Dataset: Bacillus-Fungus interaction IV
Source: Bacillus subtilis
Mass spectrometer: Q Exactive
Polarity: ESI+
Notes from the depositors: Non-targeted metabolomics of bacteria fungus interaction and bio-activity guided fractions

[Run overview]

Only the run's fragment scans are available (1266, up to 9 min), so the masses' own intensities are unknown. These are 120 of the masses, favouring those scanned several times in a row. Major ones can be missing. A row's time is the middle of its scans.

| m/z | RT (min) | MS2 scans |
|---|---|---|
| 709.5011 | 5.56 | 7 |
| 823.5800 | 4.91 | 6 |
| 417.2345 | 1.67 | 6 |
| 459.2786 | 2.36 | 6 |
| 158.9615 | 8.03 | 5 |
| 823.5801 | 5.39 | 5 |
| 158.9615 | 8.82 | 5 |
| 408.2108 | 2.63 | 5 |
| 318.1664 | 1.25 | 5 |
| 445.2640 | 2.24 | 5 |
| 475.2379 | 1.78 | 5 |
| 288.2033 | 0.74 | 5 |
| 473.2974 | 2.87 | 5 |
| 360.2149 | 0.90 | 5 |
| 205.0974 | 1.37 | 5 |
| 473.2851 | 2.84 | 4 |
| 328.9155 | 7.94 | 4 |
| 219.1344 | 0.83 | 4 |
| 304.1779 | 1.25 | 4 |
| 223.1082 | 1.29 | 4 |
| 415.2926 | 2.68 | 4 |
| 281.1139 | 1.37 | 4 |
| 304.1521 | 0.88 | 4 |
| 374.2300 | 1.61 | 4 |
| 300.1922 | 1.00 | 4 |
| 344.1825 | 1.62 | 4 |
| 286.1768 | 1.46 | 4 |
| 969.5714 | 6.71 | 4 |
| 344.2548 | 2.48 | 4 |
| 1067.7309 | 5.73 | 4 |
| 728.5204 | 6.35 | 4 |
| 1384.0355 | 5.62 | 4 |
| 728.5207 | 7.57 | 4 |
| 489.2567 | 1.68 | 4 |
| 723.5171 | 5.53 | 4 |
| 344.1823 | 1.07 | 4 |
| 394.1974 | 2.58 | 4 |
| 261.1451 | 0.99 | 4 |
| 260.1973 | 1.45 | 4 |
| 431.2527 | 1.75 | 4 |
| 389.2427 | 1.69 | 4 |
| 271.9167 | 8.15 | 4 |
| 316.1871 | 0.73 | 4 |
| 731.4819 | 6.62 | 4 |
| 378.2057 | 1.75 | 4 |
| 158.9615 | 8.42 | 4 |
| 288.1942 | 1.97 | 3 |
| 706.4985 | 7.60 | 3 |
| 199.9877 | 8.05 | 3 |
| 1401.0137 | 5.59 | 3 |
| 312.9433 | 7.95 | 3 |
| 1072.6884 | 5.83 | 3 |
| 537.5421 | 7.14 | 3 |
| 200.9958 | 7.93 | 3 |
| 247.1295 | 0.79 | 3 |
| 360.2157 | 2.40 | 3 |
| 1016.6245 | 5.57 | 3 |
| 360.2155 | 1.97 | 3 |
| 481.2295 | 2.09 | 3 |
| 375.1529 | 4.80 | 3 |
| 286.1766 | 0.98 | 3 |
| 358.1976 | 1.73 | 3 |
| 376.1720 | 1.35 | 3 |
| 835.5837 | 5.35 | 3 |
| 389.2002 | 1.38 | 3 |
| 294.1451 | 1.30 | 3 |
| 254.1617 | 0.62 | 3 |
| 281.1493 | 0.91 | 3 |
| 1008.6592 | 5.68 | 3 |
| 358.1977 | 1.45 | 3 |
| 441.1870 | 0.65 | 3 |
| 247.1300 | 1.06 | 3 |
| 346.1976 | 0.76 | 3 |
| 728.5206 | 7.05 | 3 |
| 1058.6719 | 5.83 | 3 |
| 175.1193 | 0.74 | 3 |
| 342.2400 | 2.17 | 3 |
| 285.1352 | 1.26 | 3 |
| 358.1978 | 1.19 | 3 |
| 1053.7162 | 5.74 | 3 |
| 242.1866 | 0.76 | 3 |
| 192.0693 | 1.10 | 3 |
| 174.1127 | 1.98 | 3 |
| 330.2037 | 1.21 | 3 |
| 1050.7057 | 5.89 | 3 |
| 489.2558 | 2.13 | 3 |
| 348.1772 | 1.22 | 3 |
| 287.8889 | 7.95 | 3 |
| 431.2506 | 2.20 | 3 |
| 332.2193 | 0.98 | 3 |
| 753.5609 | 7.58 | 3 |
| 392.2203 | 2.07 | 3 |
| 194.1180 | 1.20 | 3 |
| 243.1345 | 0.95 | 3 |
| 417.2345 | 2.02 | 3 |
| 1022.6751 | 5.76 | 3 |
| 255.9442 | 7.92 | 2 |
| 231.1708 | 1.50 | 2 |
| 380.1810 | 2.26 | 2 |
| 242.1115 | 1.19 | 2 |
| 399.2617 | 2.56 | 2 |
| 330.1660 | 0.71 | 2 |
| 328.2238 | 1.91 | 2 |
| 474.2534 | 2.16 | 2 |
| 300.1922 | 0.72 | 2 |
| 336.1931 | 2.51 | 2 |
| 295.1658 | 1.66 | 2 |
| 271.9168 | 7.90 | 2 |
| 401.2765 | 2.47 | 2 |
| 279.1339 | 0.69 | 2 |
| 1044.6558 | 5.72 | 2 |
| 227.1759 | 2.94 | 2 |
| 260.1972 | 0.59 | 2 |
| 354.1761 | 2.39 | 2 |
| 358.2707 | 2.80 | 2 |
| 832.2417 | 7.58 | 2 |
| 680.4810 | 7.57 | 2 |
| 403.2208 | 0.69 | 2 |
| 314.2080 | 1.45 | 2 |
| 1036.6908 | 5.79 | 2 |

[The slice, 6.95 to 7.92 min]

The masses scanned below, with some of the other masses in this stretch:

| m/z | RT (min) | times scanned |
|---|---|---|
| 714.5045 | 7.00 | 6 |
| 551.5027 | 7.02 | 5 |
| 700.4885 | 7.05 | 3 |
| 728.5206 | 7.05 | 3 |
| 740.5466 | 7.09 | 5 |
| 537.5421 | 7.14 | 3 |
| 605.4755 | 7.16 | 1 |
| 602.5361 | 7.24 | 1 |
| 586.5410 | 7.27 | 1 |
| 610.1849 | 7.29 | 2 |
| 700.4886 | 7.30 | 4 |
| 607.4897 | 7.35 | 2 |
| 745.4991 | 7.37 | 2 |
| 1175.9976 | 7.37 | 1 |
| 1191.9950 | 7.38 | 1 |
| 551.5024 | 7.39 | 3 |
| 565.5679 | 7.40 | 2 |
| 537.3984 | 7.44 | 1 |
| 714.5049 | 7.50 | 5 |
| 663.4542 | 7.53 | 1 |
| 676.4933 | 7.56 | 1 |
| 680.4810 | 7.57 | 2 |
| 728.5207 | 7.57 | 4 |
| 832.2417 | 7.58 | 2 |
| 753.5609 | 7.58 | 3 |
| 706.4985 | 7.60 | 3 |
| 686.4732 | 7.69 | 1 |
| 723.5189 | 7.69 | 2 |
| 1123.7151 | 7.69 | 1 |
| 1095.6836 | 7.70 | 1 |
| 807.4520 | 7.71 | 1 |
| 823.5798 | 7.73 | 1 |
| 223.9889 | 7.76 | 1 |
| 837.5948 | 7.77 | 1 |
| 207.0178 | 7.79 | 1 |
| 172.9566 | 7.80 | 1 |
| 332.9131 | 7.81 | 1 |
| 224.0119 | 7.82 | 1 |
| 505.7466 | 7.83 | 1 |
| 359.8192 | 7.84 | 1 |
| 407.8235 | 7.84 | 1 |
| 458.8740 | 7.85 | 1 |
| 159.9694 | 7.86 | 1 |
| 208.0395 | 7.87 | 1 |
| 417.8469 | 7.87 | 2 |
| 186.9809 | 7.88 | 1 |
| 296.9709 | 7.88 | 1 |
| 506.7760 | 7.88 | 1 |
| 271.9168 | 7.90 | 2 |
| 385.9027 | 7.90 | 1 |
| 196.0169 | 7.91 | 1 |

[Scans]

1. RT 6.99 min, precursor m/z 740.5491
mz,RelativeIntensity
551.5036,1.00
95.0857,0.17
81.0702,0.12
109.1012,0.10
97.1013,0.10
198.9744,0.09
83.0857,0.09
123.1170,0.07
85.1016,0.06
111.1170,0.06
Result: Low-mass fragments fit 123.1170 C9H15+, 111.1170 C8H15+, 109.1012 C8H13+, 97.1013 C7H13+, 95.0857 C7H11+, 85.1016 C6H13+, 83.0857 C6H11+, 81.0702 C6H9+. Ranked ion formulas (unconfirmed): C45H74NO7+, score 0.29; C38H78NO12+, score 0.20.

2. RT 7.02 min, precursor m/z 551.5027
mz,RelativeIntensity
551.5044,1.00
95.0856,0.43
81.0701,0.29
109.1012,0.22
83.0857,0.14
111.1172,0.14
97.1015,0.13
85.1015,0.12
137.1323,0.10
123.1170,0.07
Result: Tentative composition C35H67O4+. Confidence 0.70. Likely class: Glycerolipids.
Fragment ions: 81.0701 C6H9+; 83.0857 C6H11+; 85.1015 C6H13+; 95.0856 C7H11+; 97.1015 C7H13+; 109.1012 C8H13+; 111.1172 C8H15+; 123.1170 C9H15+; 137.1323 C10H17+; 551.5044 precursor

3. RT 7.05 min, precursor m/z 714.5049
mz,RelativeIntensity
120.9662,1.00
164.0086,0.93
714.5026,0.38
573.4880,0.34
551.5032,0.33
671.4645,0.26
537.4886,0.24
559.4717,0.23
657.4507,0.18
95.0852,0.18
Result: Composition C37H74NNaO8P+; not identified further. Confidence 0.98. Likely class: Glycerophospholipids.
Fragment ions: 95.0852 C7H11+; 164.0086 C2H8NNaO4P+; 573.4880 C35H66NaO4+; 671.4645 C35H69NaO8P+ loss of C2H5N; 714.5026 precursor

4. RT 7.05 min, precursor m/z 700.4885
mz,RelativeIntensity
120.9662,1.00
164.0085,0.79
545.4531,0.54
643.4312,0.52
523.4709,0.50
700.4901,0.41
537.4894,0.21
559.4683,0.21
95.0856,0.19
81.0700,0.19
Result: Composition C36H72NNaO8P+; not identified further. Confidence 0.97. Likely class: Glycerophospholipids.
Fragment ions: 81.0700 C6H9+; 95.0856 C7H11+; 164.0085 C2H8NNaO4P+; 537.4894 C34H65O4+; 545.4531 C33H62NaO4+; 559.4683 C34H64NaO4+; 643.4312 C33H65NaO8P+ loss of C3H7N; 700.4901 precursor

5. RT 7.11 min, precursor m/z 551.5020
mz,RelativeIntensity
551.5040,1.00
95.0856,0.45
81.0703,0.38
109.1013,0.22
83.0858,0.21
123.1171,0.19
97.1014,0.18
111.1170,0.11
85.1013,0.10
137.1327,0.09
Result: Tentative composition C35H67O4+. Confidence 0.70. Likely class: Glycerolipids.
Fragment ions: 81.0703 C6H9+; 83.0858 C6H11+; 85.1013 C6H13+; 95.0856 C7H11+; 97.1014 C7H13+; 109.1013 C8H13+; 111.1170 C8H15+; 123.1171 C9H15+; 137.1327 C10H17+; 551.5040 precursor

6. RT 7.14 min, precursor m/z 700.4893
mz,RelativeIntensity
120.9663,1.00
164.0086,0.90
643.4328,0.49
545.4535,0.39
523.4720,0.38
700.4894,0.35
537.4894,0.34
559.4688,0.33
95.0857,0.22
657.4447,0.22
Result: Composition C36H72NNaO8P+; not identified further. Confidence 0.97. Likely class: Glycerophospholipids.
Fragment ions: 95.0857 C7H11+; 164.0086 C2H8NNaO4P+; 537.4894 C34H65O4+; 545.4535 C33H62NaO4+; 559.4688 C34H64NaO4+; 643.4328 C33H65NaO8P+ loss of C3H7N; 657.4447 C34H67NaO8P+ loss of C2H5N; 700.4894 precursor

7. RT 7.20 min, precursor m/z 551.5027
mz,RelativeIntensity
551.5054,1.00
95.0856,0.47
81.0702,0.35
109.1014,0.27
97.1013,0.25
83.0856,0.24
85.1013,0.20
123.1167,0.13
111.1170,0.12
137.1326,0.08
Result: Tentative composition C35H67O4+. Confidence 0.70. Likely class: Glycerolipids.
Fragment ions: 81.0702 C6H9+; 83.0856 C6H11+; 85.1013 C6H13+; 95.0856 C7H11+; 97.1013 C7H13+; 109.1014 C8H13+; 111.1170 C8H15+; 123.1167 C9H15+; 137.1326 C10H17+; 551.5054 precursor

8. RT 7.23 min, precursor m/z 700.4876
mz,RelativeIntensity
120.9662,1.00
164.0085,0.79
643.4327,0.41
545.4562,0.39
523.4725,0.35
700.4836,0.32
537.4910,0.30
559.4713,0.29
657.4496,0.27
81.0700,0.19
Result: Composition C36H72NNaO8P+; not identified further. Confidence 0.97. Likely class: Glycerophospholipids.
Fragment ions: 81.0700 C6H9+; 164.0085 C2H8NNaO4P+; 537.4910 C34H65O4+; 559.4713 C34H64NaO4+; 643.4327 C33H65NaO8P+ loss of C3H7N; 657.4496 C34H67NaO8P+ loss of C2H5N; 700.4836 precursor

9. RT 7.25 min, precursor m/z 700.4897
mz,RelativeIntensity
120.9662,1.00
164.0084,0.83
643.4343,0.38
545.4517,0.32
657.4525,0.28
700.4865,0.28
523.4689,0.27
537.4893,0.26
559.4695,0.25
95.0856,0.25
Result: Composition C36H72NNaO8P+; not identified further. Confidence 0.97. Likely class: Glycerophospholipids.
Fragment ions: 95.0856 C7H11+; 164.0084 C2H8NNaO4P+; 523.4689 C31H64NaO4+; 537.4893 C34H65O4+; 559.4695 C34H64NaO4+; 700.4865 precursor

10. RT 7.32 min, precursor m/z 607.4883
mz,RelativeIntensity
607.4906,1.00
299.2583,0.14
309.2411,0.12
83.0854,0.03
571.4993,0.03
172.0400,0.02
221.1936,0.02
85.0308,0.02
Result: Ion C35H68NaO6+, likely [M+Na]+ of C35H68O6; structure open. Another ion of the same compound would help confirm this. Confidence 0.75.
Fragment ions: 83.0854 C6H11+; 299.2583 C18H35O3+; 309.2411 C17H34NaO3+; 607.4906 precursor

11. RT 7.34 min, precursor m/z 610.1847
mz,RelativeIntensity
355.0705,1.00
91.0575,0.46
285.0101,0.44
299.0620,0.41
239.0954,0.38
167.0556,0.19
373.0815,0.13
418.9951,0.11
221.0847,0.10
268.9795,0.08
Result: Reads as siloxane background ion. Confidence 0.95.

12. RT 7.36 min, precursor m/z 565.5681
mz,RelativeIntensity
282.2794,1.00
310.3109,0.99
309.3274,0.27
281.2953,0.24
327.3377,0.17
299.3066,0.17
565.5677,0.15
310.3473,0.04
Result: Tentatively N-[2-(hexadecanoylamino)ethyl]octadecanamide, CCCCCCCCCCCCCCCCCC(=O)NCCNC(=O)CCCCCCCCCCCCCCC or a related isomer (C36H72N2O2, [M+H]+). Confidence 0.64. Likely class: Fatty Acyls.
Fragment ions: 281.2953 C18H37N2+; 282.2794 C18H36NO+; 299.3066 C18H39N2O+; 309.3274 C20H41N2+; 310.3109 C20H40NO+; 310.3473 C21H44N+; 327.3377 C20H43N2O+; 565.5677 precursor

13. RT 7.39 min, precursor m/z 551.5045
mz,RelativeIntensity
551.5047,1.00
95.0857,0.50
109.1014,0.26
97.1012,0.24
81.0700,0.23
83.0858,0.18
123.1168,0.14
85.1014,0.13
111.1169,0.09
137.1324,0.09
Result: Tentative composition C35H67O4+. Confidence 0.70. Likely class: Glycerolipids.
Fragment ions: 81.0700 C6H9+; 83.0858 C6H11+; 85.1014 C6H13+; 95.0857 C7H11+; 97.1012 C7H13+; 109.1014 C8H13+; 111.1169 C8H15+; 123.1168 C9H15+; 137.1324 C10H17+; 551.5047 precursor

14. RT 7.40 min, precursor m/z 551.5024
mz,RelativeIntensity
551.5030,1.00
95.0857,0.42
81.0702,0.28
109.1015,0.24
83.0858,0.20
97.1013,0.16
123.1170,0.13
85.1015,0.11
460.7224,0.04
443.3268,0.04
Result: Tentative composition C35H67O4+. Confidence 0.70. Likely class: Glycerolipids.
Fragment ions: 81.0702 C6H9+; 83.0858 C6H11+; 85.1015 C6H13+; 95.0857 C7H11+; 97.1013 C7H13+; 109.1015 C8H13+; 123.1170 C9H15+; 551.5030 precursor

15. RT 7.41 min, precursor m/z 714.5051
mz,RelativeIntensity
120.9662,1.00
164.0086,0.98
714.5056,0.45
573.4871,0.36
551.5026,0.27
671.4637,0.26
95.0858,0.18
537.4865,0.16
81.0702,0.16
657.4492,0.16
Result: Composition C37H74NNaO8P+; not identified further. Confidence 0.98. Likely class: Glycerophospholipids.
Fragment ions: 81.0702 C6H9+; 95.0858 C7H11+; 164.0086 C2H8NNaO4P+; 573.4871 C35H66NaO4+; 657.4492 C34H67NaO8P+ loss of C3H7N; 671.4637 C35H69NaO8P+ loss of C2H5N; 714.5056 precursor

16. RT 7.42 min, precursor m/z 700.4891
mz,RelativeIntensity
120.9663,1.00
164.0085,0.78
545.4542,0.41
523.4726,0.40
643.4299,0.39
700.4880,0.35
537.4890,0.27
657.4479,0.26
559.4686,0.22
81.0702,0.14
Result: Composition C36H72NNaO8P+; not identified further. Confidence 0.97. Likely class: Glycerophospholipids.
Fragment ions: 81.0702 C6H9+; 164.0085 C2H8NNaO4P+; 537.4890 C34H65O4+; 545.4542 C33H62NaO4+; 559.4686 C34H64NaO4+; 643.4299 C33H65NaO8P+ loss of C3H7N; 657.4479 C34H67NaO8P+ loss of C2H5N; 700.4880 precursor

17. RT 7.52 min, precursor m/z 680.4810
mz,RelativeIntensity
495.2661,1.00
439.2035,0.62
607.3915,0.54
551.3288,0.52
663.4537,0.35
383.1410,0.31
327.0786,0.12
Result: [M+NH4]+ of C42H63O4P, probably Tris(2,4-di-tert-butylphenyl)phosphate, CC(C)(C)c1ccc(OP(=O)(Oc2ccc(C(C)(C)C)cc2C(C)(C)C)Oc2ccc(C(C)(C)C)cc2C(C)(C)C)c(C(C)(C)C)c1. Confidence 0.84. Likely class: Organic phosphoric acids and derivatives.
Possible structures for C42H63O4P [M+NH4]+ (probability): 84% Tris(2,4-di-tert-butylphenyl)phosphate, CC(C)(C)c1ccc(OP(=O)(Oc2ccc(C(C)(C)C)cc2C(C)(C)C)Oc2ccc(C(C)(C)C)cc2C(C)(C)C)c(C(C)(C)C)c1; 16% something else
Fragment ions: 327.0786 C18H16O4P+; 383.1410 C22H24O4P+; 439.2035 C26H32O4P+; 495.2661 C30H40O4P+; 551.3288 C34H48O4P+; 607.3915 C38H56O4P+ loss of C4H11N; 663.4537 C42H64O4P+ loss of NH3

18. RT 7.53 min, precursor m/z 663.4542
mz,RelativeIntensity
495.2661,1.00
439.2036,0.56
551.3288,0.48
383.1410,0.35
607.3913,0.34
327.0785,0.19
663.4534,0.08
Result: Appears at about the same time as scan 17, and together they fit one molecule, C42H63O4P, as [M+NH4]+ there and [M+H]+ here. Tris(2,4-di-tert-butylphenyl)phosphate, C42H63O4P, [M+H]+, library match (level 2). SMILES CC(C)(C)c1ccc(OP(=O)(Oc2ccc(C(C)(C)C)cc2C(C)(C)C)Oc2ccc(C(C)(C)C)cc2C(C)(C)C)c(C(C)(C)C)c1. Class: Organic phosphoric acids and derivatives.
Fragment ions: 383.1410 C22H24O4P+; 439.2036 C26H32O4P+; 495.2661 C30H40O4P+; 551.3288 C34H48O4P+; 607.3913 C38H56O4P+ loss of C4H8; 663.4534 precursor

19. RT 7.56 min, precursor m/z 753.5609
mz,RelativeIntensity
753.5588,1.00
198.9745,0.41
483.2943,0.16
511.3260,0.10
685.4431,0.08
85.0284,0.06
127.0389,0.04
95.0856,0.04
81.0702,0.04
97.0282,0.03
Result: Low-mass fragments fit 95.0856 C7H11+, 85.0284 C4H5O2+, 81.0702 C6H9+.

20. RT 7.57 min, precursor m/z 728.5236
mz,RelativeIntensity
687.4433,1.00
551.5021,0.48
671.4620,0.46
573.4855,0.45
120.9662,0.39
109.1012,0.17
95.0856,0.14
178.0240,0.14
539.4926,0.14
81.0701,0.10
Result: Composition C38H76NNaO8P+; not identified further. Confidence 0.97. Likely class: Glycerophospholipids.
Fragment ions: 81.0701 C6H9+; 95.0856 C7H11+; 109.1012 C8H13+; 178.0240 C3H10NNaO4P+; 671.4620 C35H69NaO8P+ loss of C3H7N

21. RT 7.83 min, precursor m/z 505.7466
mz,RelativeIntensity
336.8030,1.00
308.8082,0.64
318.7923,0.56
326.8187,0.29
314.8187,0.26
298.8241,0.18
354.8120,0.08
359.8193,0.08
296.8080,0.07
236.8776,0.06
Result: Reads as inorganic or metal-containing ion. Confidence 0.80.

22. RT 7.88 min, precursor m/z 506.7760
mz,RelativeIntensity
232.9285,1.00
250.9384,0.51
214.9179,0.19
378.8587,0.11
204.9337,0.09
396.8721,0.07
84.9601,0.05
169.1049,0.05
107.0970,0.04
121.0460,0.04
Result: Reads as inorganic or metal-containing ion. Confidence 0.80.

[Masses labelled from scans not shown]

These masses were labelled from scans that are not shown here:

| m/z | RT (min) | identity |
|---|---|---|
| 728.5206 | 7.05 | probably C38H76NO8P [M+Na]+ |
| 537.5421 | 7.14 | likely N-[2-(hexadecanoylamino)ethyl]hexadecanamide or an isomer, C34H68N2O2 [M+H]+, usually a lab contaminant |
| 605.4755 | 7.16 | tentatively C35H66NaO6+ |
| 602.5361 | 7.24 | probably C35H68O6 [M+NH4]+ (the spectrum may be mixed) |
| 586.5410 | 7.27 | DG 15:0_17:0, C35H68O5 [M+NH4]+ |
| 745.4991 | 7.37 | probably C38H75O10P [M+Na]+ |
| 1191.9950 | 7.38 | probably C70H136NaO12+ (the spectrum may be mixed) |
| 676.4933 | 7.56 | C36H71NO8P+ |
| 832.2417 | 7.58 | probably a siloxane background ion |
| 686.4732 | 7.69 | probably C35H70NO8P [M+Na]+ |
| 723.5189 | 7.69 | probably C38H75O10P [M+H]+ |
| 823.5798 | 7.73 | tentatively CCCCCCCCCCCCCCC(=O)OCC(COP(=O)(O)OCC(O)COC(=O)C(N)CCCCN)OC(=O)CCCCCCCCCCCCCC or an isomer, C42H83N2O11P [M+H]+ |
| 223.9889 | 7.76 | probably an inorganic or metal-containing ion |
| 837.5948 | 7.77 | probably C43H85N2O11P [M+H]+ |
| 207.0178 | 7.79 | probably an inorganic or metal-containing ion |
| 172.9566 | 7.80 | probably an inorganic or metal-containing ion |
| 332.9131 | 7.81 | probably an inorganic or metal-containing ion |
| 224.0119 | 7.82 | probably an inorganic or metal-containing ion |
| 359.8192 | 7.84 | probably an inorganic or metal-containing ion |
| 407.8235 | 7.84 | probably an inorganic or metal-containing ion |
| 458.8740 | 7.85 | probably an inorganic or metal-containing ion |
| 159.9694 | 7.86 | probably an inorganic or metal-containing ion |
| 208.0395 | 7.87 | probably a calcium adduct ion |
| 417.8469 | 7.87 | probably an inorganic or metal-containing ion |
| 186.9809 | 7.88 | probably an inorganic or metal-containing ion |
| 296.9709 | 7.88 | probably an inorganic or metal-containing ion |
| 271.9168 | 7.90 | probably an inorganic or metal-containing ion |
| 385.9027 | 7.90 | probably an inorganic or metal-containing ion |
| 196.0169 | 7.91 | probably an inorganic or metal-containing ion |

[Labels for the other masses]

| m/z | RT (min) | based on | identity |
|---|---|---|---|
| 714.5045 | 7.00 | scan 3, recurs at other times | C37H74NNaO8P+ (perhaps background, or a peak's tail) |
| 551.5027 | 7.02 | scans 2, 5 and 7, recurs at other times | tentatively C35H67O4+ (perhaps background, or a peak's tail) |
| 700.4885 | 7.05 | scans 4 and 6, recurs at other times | C36H72NNaO8P+ (perhaps background, or a peak's tail) |
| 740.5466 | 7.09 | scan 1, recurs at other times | unassigned (perhaps background, or a peak's tail) |
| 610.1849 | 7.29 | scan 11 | probably a siloxane background ion |
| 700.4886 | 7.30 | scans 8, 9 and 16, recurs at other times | C36H72NNaO8P+ (perhaps background, or a peak's tail) |
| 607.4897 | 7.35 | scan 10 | probably C35H68O6 [M+Na]+ |
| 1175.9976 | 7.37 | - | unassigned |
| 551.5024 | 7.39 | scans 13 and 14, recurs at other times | tentatively C35H67O4+ (perhaps background, or a peak's tail) |
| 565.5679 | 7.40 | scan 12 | tentatively N-[2-(hexadecanoylamino)ethyl]octadecanamide or an isomer, C36H72N2O2 [M+H]+, usually a lab contaminant |
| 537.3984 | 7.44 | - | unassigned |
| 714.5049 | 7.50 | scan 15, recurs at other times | C37H74NNaO8P+ (perhaps background, or a peak's tail) |
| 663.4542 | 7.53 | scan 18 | putatively Tris(2,4-di-tert-butylphenyl)phosphate, C42H63O4P [M+H]+, usually a lab contaminant |
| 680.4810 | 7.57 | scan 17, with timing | probably [M+NH4]+ of the molecule that gives 663.4542 (putatively Tris(2,4-di-tert-butylphenyl)phosphate), usually a lab contaminant |
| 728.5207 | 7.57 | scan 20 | C38H76NNaO8P+ |
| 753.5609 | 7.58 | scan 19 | unassigned |
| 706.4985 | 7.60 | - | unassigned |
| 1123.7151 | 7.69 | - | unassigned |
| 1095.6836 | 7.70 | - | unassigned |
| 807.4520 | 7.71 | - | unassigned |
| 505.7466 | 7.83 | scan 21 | probably an inorganic or metal-containing ion |
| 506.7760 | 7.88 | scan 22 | probably an inorganic or metal-containing ion |

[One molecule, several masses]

- At 7.53 min, 2 masses probably come from one molecule, putatively Tris(2,4-di-tert-butylphenyl)phosphate (C42H63O4P), usually a lab contaminant: 663.4542 [M+H]+ and 680.4810 [M+NH4]+.